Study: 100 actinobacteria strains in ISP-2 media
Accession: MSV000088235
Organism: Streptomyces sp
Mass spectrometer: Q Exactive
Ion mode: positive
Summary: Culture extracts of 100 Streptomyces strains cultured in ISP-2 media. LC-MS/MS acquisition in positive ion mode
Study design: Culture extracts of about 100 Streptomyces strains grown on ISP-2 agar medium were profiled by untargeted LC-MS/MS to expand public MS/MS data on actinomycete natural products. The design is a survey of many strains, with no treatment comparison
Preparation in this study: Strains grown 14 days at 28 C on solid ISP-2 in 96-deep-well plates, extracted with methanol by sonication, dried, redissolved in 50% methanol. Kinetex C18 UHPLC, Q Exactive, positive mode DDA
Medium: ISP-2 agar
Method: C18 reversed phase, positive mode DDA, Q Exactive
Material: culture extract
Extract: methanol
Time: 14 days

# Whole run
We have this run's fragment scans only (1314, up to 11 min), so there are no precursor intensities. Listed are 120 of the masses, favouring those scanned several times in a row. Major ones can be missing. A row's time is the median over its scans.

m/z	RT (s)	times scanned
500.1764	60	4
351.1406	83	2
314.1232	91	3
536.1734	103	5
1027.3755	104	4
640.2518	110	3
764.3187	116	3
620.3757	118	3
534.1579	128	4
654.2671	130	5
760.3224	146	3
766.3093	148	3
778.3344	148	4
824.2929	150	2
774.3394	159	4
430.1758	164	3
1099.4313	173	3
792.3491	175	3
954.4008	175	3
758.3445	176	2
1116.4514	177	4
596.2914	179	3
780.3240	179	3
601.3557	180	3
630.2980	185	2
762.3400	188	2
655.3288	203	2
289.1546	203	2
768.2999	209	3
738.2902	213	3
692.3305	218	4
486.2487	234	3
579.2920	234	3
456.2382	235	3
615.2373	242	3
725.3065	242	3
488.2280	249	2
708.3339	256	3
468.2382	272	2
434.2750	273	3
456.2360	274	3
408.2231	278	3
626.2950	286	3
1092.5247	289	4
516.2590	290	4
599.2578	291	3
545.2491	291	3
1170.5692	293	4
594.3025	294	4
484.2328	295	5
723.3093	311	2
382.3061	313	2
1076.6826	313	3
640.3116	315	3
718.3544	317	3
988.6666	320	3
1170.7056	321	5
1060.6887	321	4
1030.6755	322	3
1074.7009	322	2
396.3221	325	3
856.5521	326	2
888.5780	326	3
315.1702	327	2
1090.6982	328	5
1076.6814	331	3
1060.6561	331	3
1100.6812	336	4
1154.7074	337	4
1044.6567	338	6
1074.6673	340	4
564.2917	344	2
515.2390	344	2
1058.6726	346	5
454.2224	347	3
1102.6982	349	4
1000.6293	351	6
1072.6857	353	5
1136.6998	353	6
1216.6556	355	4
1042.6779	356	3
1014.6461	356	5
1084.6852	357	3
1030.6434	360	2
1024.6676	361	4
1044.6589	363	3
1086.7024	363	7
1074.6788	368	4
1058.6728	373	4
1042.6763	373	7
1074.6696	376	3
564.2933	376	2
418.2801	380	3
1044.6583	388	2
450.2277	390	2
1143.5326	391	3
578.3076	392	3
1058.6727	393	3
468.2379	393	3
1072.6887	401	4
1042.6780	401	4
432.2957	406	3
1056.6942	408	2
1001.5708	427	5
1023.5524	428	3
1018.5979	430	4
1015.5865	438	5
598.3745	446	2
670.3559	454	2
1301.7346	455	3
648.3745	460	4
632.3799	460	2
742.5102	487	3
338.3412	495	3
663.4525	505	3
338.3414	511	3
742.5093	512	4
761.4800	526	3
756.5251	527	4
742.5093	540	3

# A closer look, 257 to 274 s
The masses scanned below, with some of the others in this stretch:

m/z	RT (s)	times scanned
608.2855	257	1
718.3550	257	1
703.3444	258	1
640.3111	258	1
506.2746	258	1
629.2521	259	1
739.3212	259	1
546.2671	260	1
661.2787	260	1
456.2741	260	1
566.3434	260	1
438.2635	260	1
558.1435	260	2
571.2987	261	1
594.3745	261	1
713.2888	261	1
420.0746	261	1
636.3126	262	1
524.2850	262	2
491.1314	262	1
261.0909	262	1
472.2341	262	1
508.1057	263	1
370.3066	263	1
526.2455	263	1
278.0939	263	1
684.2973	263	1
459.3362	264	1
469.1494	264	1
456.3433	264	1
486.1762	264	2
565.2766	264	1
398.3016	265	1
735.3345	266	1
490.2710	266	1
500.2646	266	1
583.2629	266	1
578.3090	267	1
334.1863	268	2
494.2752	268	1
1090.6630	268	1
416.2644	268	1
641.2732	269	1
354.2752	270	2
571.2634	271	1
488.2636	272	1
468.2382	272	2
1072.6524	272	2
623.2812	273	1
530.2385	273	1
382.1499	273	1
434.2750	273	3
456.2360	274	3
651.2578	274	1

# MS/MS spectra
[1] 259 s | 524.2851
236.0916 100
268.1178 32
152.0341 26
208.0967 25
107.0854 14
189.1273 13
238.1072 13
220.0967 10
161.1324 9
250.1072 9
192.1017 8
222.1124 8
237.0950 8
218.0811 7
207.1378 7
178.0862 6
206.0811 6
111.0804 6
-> The ion is C27H42NO9+. Another ion of the same compound would help confirm this.
Peak assignments: 107.0854 = C8H11+; 111.0804 = C7H11O+; 152.0341 = C7H6NO3+; 161.1324 = C12H17+; 178.0862 = C10H12NO2+; 189.1273 = C13H17O+; 192.1017 = C11H14NO2+; 206.0811 = C11H12NO3+; 207.1378 = C13H19O2+; 208.0967 = C11H14NO3+; 218.0811 = C12H12NO3+; 220.0967 = C12H14NO3+; 222.1124 = C12H16NO3+; 236.0916 = C12H14NO4+; 238.1072 = C12H16NO4+; 250.1072 = C13H16NO4+; 268.1178 = C13H18NO5+

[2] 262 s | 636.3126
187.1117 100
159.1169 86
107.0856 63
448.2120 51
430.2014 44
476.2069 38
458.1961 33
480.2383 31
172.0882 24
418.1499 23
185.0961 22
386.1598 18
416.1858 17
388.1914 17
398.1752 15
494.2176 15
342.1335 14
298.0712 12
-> Tentative composition C31H46N3O11+.
Peak assignments: 107.0856 = C8H11+; 159.1169 = C12H15+; 172.0882 = C12H12O+•; 185.0961 = C13H13O+; 187.1117 = C13H15O+; 298.0712 = C16H12NO5+; 342.1335 = C19H20NO5+; 386.1598 = C21H24NO6+; 388.1914 = C13H30N3O10+; 398.1752 = C14H28N3O10+; 416.1858 = C14H30N3O11+; 418.1499 = C21H24NO8+; 430.2014 = C15H32N3O11+; 458.1961 = C28H28NO5+; 476.2069 = C28H30NO6+; 480.2383 = C28H34NO6+; 494.2176 = C28H32NO7+

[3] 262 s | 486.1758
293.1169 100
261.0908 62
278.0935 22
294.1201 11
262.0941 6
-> Level 2: Echoside B | C25H24O9 | [M+NH4]+ | COc1c(-c2ccccc2)cc(OC2OC(C(=O)O)C(O)C(O)C2O)c(-c2ccccc2)c1O A positional isomer or stereoisomer could give the same spectrum.
Peak assignments: 261.0908 = C18H13O2+; 278.0935 = C18H14O3+•; 293.1169 = C19H17O3+

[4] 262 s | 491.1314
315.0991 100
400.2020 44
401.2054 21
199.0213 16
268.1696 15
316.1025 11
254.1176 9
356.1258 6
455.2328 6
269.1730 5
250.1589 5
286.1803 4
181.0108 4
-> Comes out with scan 3, and together they fit one molecule, C25H24O9, as [M+NH4]+ there and [M+Na]+ here. [M+Na]+ of C25H24O9; probably Echoside B, COc1c(-c2ccccc2)cc(OC2OC(C(=O)O)C(O)C(O)C2O)c(-c2ccccc2)c1O or a near isomer.
Peak assignments: 181.0108 = C6H6NaO5+; 199.0213 = C6H8NaO6+; 315.0991 = C19H16NaO3+

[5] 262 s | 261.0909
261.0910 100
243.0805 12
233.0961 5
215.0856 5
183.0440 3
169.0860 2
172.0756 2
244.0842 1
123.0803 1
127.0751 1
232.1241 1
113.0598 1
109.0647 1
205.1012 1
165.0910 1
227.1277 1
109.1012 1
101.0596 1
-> Likely formula C18H12O2 ([M+H]+, ion C18H13O2+).
Peak assignments: 183.0440 = C12H7O2+; 205.1012 = C16H13+; 215.0856 = C17H11+; 233.0961 = C17H13O+; 243.0805 = C18H11O+; 261.0910 = C18H13O2+ precursor

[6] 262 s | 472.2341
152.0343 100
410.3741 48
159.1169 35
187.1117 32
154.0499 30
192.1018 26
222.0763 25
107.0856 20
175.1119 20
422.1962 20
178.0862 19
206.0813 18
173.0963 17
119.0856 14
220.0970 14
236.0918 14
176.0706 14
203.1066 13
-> By mass alone: 159.1169 C12H15+, 154.0499 C7H8NO3+, 119.0856 C9H11+, 107.0856 C8H11+.

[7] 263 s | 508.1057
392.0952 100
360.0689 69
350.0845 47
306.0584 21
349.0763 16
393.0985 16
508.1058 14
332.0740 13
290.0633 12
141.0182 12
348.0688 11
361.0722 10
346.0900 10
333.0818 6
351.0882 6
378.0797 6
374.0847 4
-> Losses from the precursor: C6H8O6 to 332.0740. Ranked ion formulas (unconfirmed): C26H22NO8S+, score 0.51. If C26H22NO8S+: assigned ions: 392.0952 C22H18NO4S+, 378.0797 C21H16NO4S+, 374.0847 C22H16NO3S+, 360.0689 C21H14NO3S+, 350.0845 C20H16NO3S+, 348.0688 C20H14NO3S+, 346.0900 C21H16NO2S+, 332.0740 C20H14NO2S+, 306.0584 C18H12NO2S+, 290.0633 C18H12NOS+, 141.0182 C6H5O4+.

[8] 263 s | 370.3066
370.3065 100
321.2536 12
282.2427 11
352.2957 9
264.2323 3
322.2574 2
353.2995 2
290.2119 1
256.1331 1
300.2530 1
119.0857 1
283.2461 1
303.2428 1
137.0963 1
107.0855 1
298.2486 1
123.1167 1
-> Tentative composition C20H40N3O3+.
Peak assignments: 107.0855 = C8H11+; 119.0857 = C9H11+; 123.1167 = C9H15+; 137.0963 = C9H13O+; 264.2323 = C17H30NO+; 282.2427 = C17H32NO2+; 298.2486 = C16H32N3O2+; 300.2530 = C17H34NO3+; 303.2428 = C19H31N2O+; 321.2536 = C19H33N2O2+; 352.2957 = C20H38N3O2+; 370.3065 = C20H40N3O3+ precursor

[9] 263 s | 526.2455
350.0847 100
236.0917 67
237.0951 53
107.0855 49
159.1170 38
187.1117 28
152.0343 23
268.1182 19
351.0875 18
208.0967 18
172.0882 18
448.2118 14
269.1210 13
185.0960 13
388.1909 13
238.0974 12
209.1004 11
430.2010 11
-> By mass alone: 159.1170 C12H15+, 107.0855 C8H11+.

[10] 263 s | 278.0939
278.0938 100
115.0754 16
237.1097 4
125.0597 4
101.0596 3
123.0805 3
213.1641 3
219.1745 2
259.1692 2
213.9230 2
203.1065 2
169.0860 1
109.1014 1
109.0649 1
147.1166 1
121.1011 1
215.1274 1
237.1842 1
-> By mass alone: 147.1166 C11H15+, 125.0597 C7H9O2+, 123.0805 C8H11O+, 121.1011 C9H13+, 109.1014 C8H13+, 109.0649 C7H9O+. Ranked ion formulas (unconfirmed): C14H17NO3P+, score 0.28; C15H17ClNO2+, score 0.15.

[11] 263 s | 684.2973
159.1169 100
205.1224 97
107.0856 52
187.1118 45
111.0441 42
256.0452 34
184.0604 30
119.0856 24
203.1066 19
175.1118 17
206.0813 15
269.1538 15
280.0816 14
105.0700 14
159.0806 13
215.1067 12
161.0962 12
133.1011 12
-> By mass alone: 159.1169 C12H15+, 133.1011 C10H13+, 119.0856 C9H11+, 111.0441 C6H7O2+, 107.0856 C8H11+, 105.0700 C8H9+. Ranked ion formulas (unconfirmed): C43H42NO7+, score 0.11; C31H46N3O14+, score 0.10.

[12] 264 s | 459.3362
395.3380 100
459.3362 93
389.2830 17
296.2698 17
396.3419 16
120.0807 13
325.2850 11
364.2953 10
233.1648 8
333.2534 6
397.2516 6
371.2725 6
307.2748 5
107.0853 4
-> By mass alone: 120.0807 C8H10N+. Ranked ion formulas (unconfirmed): C23H47N4O3S+, score 0.10.

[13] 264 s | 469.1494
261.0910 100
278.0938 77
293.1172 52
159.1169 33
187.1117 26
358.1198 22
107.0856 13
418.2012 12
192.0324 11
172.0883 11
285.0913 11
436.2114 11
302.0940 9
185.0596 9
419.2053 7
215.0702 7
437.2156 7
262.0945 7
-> Elutes with scan 3, and the two masses fit one molecule, C25H24O9, as [M+NH4]+ there and [M+H]+ here. [M+H]+ of C25H24O9; probably Echoside B, COc1c(-c2ccccc2)cc(OC2OC(C(=O)O)C(O)C(O)C2O)c(-c2ccccc2)c1O or a near isomer.
Peak assignments: 107.0856 = C8H11+; 159.1169 = C12H15+; 172.0883 = C12H12O+•; 185.0596 = C12H9O2+; 187.1117 = C13H15O+; 215.0702 = C13H11O3+; 261.0910 = C18H13O2+; 278.0938 = C18H14O3+•; 285.0913 = C20H13O2+; 293.1172 = C19H17O3+; 358.1198 = C23H18O4+•
Candidates for C25H24O9 [M+H]+, with the chance of each: Echoside B, COc1c(-c2ccccc2)cc(OC2OC(C(=O)O)C(O)C(O)C2O)c(-c2ccccc2)c1O, p=0.37; none of these, p=0.63

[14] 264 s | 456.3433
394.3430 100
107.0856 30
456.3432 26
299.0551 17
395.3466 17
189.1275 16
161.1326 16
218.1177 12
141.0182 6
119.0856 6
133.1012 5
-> By mass alone: 161.1326 C12H17+, 133.1012 C10H13+, 119.0856 C9H11+, 107.0856 C8H11+. Ranked ion formulas (unconfirmed): C24H46N3O5+, score 0.29.

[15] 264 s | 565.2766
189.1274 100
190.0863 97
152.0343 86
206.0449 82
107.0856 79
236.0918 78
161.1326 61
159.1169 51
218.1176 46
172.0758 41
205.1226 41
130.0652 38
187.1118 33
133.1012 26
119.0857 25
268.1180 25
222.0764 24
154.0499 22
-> Likely formula C28H40N2O10 ([M+H]+, ion C28H41N2O10+).
Peak assignments: 107.0856 = C8H11+; 119.0857 = C9H11+; 130.0652 = C9H8N+; 133.1012 = C10H13+; 152.0343 = C7H6NO3+; 154.0499 = C7H8NO3+; 159.1169 = C12H15+; 161.1326 = C12H17+; 172.0758 = C11H10NO+; 187.1118 = C13H15O+; 189.1274 = C13H17O+; 190.0863 = C11H12NO2+; 205.1226 = C13H17O2+; 206.0449 = C10H8NO4+; 218.1176 = C13H16NO2+; 222.0764 = C11H12NO4+; 236.0918 = C12H14NO4+; 268.1180 = C13H18NO5+

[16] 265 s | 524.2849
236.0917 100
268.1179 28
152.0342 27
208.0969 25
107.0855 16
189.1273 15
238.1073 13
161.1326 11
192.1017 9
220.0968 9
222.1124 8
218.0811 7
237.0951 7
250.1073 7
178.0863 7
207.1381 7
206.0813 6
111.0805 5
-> Ranked ion formulas (unconfirmed): C27H42NO9+, score 0.77. If C27H42NO9+: fragments: 268.1179 C13H18NO5+, 250.1073 C13H16NO4+, 238.1073 C12H16NO4+, 236.0917 C12H14NO4+, 222.1124 C12H16NO3+, 220.0968 C12H14NO3+, 218.0811 C12H12NO3+, 208.0969 C11H14NO3+, 207.1381 C13H19O2+, 206.0813 C11H12NO3+, 192.1017 C11H14NO2+, 189.1273 C13H17O+, 178.0863 C10H12NO2+, 161.1326 C12H17+, 152.0342 C7H6NO3+, 111.0805 C7H11O+, 107.0855 C8H11+.

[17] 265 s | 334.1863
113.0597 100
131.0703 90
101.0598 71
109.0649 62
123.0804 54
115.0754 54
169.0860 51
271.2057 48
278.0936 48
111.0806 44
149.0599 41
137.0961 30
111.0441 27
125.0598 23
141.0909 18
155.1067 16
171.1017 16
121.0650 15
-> Likely formula C15H24O7 ([M+NH4]+, ion C15H28NO7+).
Peak assignments: 101.0598 = C5H9O2+; 109.0649 = C7H9O+; 111.0441 = C6H7O2+; 111.0806 = C7H11O+; 113.0597 = C6H9O2+; 115.0754 = C6H11O2+; 121.0650 = C8H9O+; 123.0804 = C8H11O+; 125.0598 = C7H9O2+; 131.0703 = C6H11O3+; 137.0961 = C9H13O+; 141.0909 = C8H13O2+; 149.0599 = C9H9O2+; 155.1067 = C9H15O2+; 169.0860 = C9H13O3+; 171.1017 = C9H15O3+

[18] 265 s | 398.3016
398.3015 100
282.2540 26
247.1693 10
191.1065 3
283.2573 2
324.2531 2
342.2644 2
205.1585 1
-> Tentative composition C21H40N3O4+.
Peak assignments: 191.1065 = C12H15O2+; 205.1585 = C14H21O+; 282.2540 = C16H32N3O+; 324.2531 = C19H34NO3+; 342.2644 = C19H36NO4+; 398.3015 = C21H40N3O4+ precursor

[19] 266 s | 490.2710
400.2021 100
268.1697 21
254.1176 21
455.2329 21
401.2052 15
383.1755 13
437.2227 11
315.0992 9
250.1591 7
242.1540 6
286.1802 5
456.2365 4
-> Tentative composition C29H36N3O4+.
Peak assignments: 242.1540 = C16H20NO+; 250.1591 = C18H20N+; 254.1176 = C16H16NO2+; 268.1697 = C18H22NO+; 286.1802 = C18H24NO2+; 400.2021 = C25H26N3O2+; 437.2227 = C29H29N2O2+; 455.2329 = C29H31N2O3+

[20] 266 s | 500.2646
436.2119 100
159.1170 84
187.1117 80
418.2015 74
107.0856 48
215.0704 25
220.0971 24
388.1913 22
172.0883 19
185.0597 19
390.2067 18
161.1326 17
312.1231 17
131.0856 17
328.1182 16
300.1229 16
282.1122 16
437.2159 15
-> Ranked ion formulas (unconfirmed): C28H38NO7+, score 0.81. The first would be C28H34O7 as [M+NH4]+. If C28H38NO7+: fragment formulas: 436.2119 C26H30NO5+, 418.2015 C26H28NO4+, 390.2067 C25H28NO3+, 388.1913 C25H26NO3+, 328.1182 C18H18NO5+, 312.1231 C18H18NO4+, 300.1229 C17H18NO4+, 282.1122 C17H16NO3+, 220.0971 C12H14NO3+, 215.0704 C13H11O3+, 187.1117 C13H15O+, 185.0597 C12H9O2+, 161.1326 C12H17+, 159.1170 C12H15+, 131.0856 C10H11+, 107.0856 C8H11+.

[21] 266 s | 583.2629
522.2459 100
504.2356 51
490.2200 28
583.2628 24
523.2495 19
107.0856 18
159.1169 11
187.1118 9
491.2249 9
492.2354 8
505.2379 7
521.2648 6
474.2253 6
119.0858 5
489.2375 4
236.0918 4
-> Likely formula C29H40N2O9 ([M+Na]+, ion C29H40N2NaO9+).
Peak assignments: 107.0856 = C8H11+; 119.0858 = C9H11+; 159.1169 = C12H15+; 187.1118 = C13H15O+; 236.0918 = C12H14NO4+; 474.2253 = C27H33NNaO5+; 504.2356 = C28H35NNaO6+; 521.2648 = C28H38N2NaO6+; 522.2459 = C28H37NNaO7+; 583.2628 = C29H40N2NaO9+ precursor

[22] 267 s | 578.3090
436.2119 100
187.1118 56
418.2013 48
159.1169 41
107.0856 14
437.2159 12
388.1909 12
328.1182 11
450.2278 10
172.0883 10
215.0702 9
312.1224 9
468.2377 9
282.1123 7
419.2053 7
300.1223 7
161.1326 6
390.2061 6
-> Appears at about the same time as scan 21, and together they fit one molecule, C29H40N2O9, as [M+Na]+ there and [M+NH4]+ here. [M+NH4]+ of C29H40N2O9; probably Geldanamycin, COc1c(O)cc2c(O)c1C=C(C)CC(OC)C(O)C(C)C=C(C)C(OC(N)=O)C(OC)C=CC=C(C)C(=O)N2 or a near isomer. Another ion of the same compound would help confirm this.
Peak assignments: 107.0856 = C8H11+; 159.1169 = C12H15+; 161.1326 = C12H17+; 187.1118 = C13H15O+; 215.0702 = C13H11O3+; 282.1123 = C17H16NO3+; 300.1223 = C17H18NO4+; 312.1224 = C18H18NO4+; 328.1182 = C18H18NO5+; 418.2013 = C26H28NO4+; 436.2119 = C26H30NO5+; 450.2278 = C27H32NO5+; 468.2377 = C27H34NO6+

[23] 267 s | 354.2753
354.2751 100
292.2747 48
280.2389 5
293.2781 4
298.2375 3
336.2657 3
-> Likely formula C19H35N3O3 ([M+H]+, ion C19H36N3O3+).
Peak assignments: 280.2389 = C16H30N3O+; 292.2747 = C18H34N3+; 298.2375 = C17H32NO3+; 336.2657 = C19H34N3O2+; 354.2751 = C19H36N3O3+ precursor

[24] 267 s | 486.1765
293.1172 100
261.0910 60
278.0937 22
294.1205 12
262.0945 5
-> [M+NH4]+ of C25H24O9. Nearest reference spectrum Echoside B, COc1c(-c2ccccc2)cc(OC2OC(C(=O)O)C(O)C(O)C2O)c(-c2ccccc2)c1O; the fit is partial, so an isomer is as likely.
Peak assignments: 261.0910 = C18H13O2+; 278.0937 = C18H14O3+•; 293.1172 = C19H17O3+

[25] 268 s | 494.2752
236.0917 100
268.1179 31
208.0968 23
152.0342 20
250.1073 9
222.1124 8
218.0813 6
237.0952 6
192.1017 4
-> Tentative composition C26H40NO8+.
Peak assignments: 152.0342 = C7H6NO3+; 192.1017 = C11H14NO2+; 208.0968 = C11H14NO3+; 218.0813 = C12H12NO3+; 222.1124 = C12H16NO3+; 236.0917 = C12H14NO4+; 250.1073 = C13H16NO4+; 268.1179 = C13H18NO5+

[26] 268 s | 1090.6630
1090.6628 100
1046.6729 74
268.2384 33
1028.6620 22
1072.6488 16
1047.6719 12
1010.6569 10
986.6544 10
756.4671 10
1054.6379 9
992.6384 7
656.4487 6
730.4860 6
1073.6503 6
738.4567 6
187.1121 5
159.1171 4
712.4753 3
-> Losses from the precursor: H2O to 1072.6488, 2 H2O to 1054.6379, CO2 to 1046.6729. By mass alone: 159.1171 C12H15+.

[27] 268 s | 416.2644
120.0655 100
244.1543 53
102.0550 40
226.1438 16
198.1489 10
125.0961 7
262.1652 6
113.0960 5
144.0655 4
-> Ranked ion formulas (unconfirmed): C21H38NO7+, score 0.84. If C21H38NO7+: peaks explained: 262.1652 C12H24NO5+, 244.1543 C12H22NO4+, 226.1438 C12H20NO3+, 198.1489 C11H20NO2+, 125.0961 C8H13O+, 113.0960 C7H13O+.

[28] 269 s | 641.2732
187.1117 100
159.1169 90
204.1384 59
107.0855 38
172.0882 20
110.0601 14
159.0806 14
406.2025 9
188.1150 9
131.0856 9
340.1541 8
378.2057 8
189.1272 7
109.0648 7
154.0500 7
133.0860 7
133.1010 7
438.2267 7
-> By mass alone: 159.1169 C12H15+, 154.0500 C7H8NO3+, 133.1010 C10H13+, 133.0860 C6H13O3+, 131.0856 C10H11+, 110.0601 C6H8NO+, 107.0855 C8H11+.

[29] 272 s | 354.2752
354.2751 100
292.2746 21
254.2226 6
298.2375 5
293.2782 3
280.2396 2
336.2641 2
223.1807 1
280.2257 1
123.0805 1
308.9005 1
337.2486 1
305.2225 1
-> Likely formula C19H35N3O3 ([M+H]+, ion C19H36N3O3+).
Peak assignments: 123.0805 = C8H11O+; 223.1807 = C13H23N2O+; 254.2226 = C14H28N3O+; 280.2257 = C17H30NO2+; 292.2746 = C18H34N3+; 298.2375 = C17H32NO3+; 305.2225 = C18H29N2O2+; 336.2641 = C19H34N3O2+; 337.2486 = C19H33N2O3+; 354.2751 = C19H36N3O3+ precursor

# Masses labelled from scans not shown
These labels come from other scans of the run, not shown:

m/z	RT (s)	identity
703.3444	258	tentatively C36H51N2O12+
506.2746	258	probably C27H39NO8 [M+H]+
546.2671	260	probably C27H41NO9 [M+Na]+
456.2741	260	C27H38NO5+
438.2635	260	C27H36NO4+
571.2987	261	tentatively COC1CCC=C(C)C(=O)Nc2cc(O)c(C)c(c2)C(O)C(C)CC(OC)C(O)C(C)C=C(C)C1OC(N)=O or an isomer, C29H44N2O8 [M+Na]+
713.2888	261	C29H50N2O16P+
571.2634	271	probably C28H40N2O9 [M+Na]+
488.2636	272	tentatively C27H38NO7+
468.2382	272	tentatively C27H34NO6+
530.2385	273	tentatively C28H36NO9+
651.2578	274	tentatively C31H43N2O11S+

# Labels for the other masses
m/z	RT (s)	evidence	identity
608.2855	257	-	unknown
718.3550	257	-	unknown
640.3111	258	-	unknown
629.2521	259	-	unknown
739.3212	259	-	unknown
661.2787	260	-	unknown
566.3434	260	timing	probably [M+NH4]+ of the molecule that gives 571.2987 (C29H44N2O8)
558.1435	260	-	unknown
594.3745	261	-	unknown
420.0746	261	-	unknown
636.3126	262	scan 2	tentatively C31H46N3O11+
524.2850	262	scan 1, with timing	probably [M+H]+ of the molecule that gives 546.2671 (C27H41NO9)
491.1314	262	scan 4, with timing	probably [M+Na]+ of the molecule that gives 469.1494 (likely Echoside B or an isomer)
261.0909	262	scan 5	probably C18H12O2 [M+H]+
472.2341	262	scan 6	unknown
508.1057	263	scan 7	unknown
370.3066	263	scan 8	tentatively C20H40N3O3+
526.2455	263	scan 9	unknown
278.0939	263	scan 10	unknown
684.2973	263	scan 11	unknown
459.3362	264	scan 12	unknown
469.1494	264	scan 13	likely Echoside B or an isomer, C25H24O9 [M+H]+
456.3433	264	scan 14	unknown
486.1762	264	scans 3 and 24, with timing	probably [M+NH4]+ of the molecule that gives 469.1494 (likely Echoside B or an isomer)
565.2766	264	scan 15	probably C28H40N2O10 [M+H]+
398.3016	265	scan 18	tentatively C21H40N3O4+
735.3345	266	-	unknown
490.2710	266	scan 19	tentatively C29H36N3O4+
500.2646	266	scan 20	unknown
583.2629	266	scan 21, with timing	probably [M+Na]+ of the molecule that gives 578.3090 (likely Geldanamycin or an isomer)
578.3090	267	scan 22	likely Geldanamycin or an isomer, C29H40N2O9 [M+NH4]+
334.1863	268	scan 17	probably C15H24O7 [M+NH4]+
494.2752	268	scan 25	tentatively C26H40NO8+
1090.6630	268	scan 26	unknown
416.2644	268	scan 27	unknown
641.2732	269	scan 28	unknown
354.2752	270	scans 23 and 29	probably C19H35N3O3 [M+H]+
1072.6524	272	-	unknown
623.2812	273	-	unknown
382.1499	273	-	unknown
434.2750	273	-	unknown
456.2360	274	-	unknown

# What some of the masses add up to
- At 260 s, 2 masses probably come from one molecule, C27H41NO9: 546.2671 [M+Na]+ and 524.2850 [M+H]+.
- At 261 s, 2 masses probably come from one molecule, tentatively COC1CCC=C(C)C(=O)Nc2cc(O)c(C)c(c2)C(O)C(C)CC(OC)C(O)C(C)C=C(C)C1OC(N)=O or an isomer (C29H44N2O8): 571.2987 [M+Na]+ and 566.3434 [M+NH4]+.
- At 264 s, 3 masses probably come from one molecule, likely Echoside B or an isomer (C25H24O9): 469.1494 [M+H]+, 491.1314 [M+Na]+ and 486.1762 [M+NH4]+.
- At 267 s, 2 masses probably come from one molecule, likely Geldanamycin or an isomer (C29H40N2O9): 578.3090 [M+NH4]+ and 583.2629 [M+Na]+.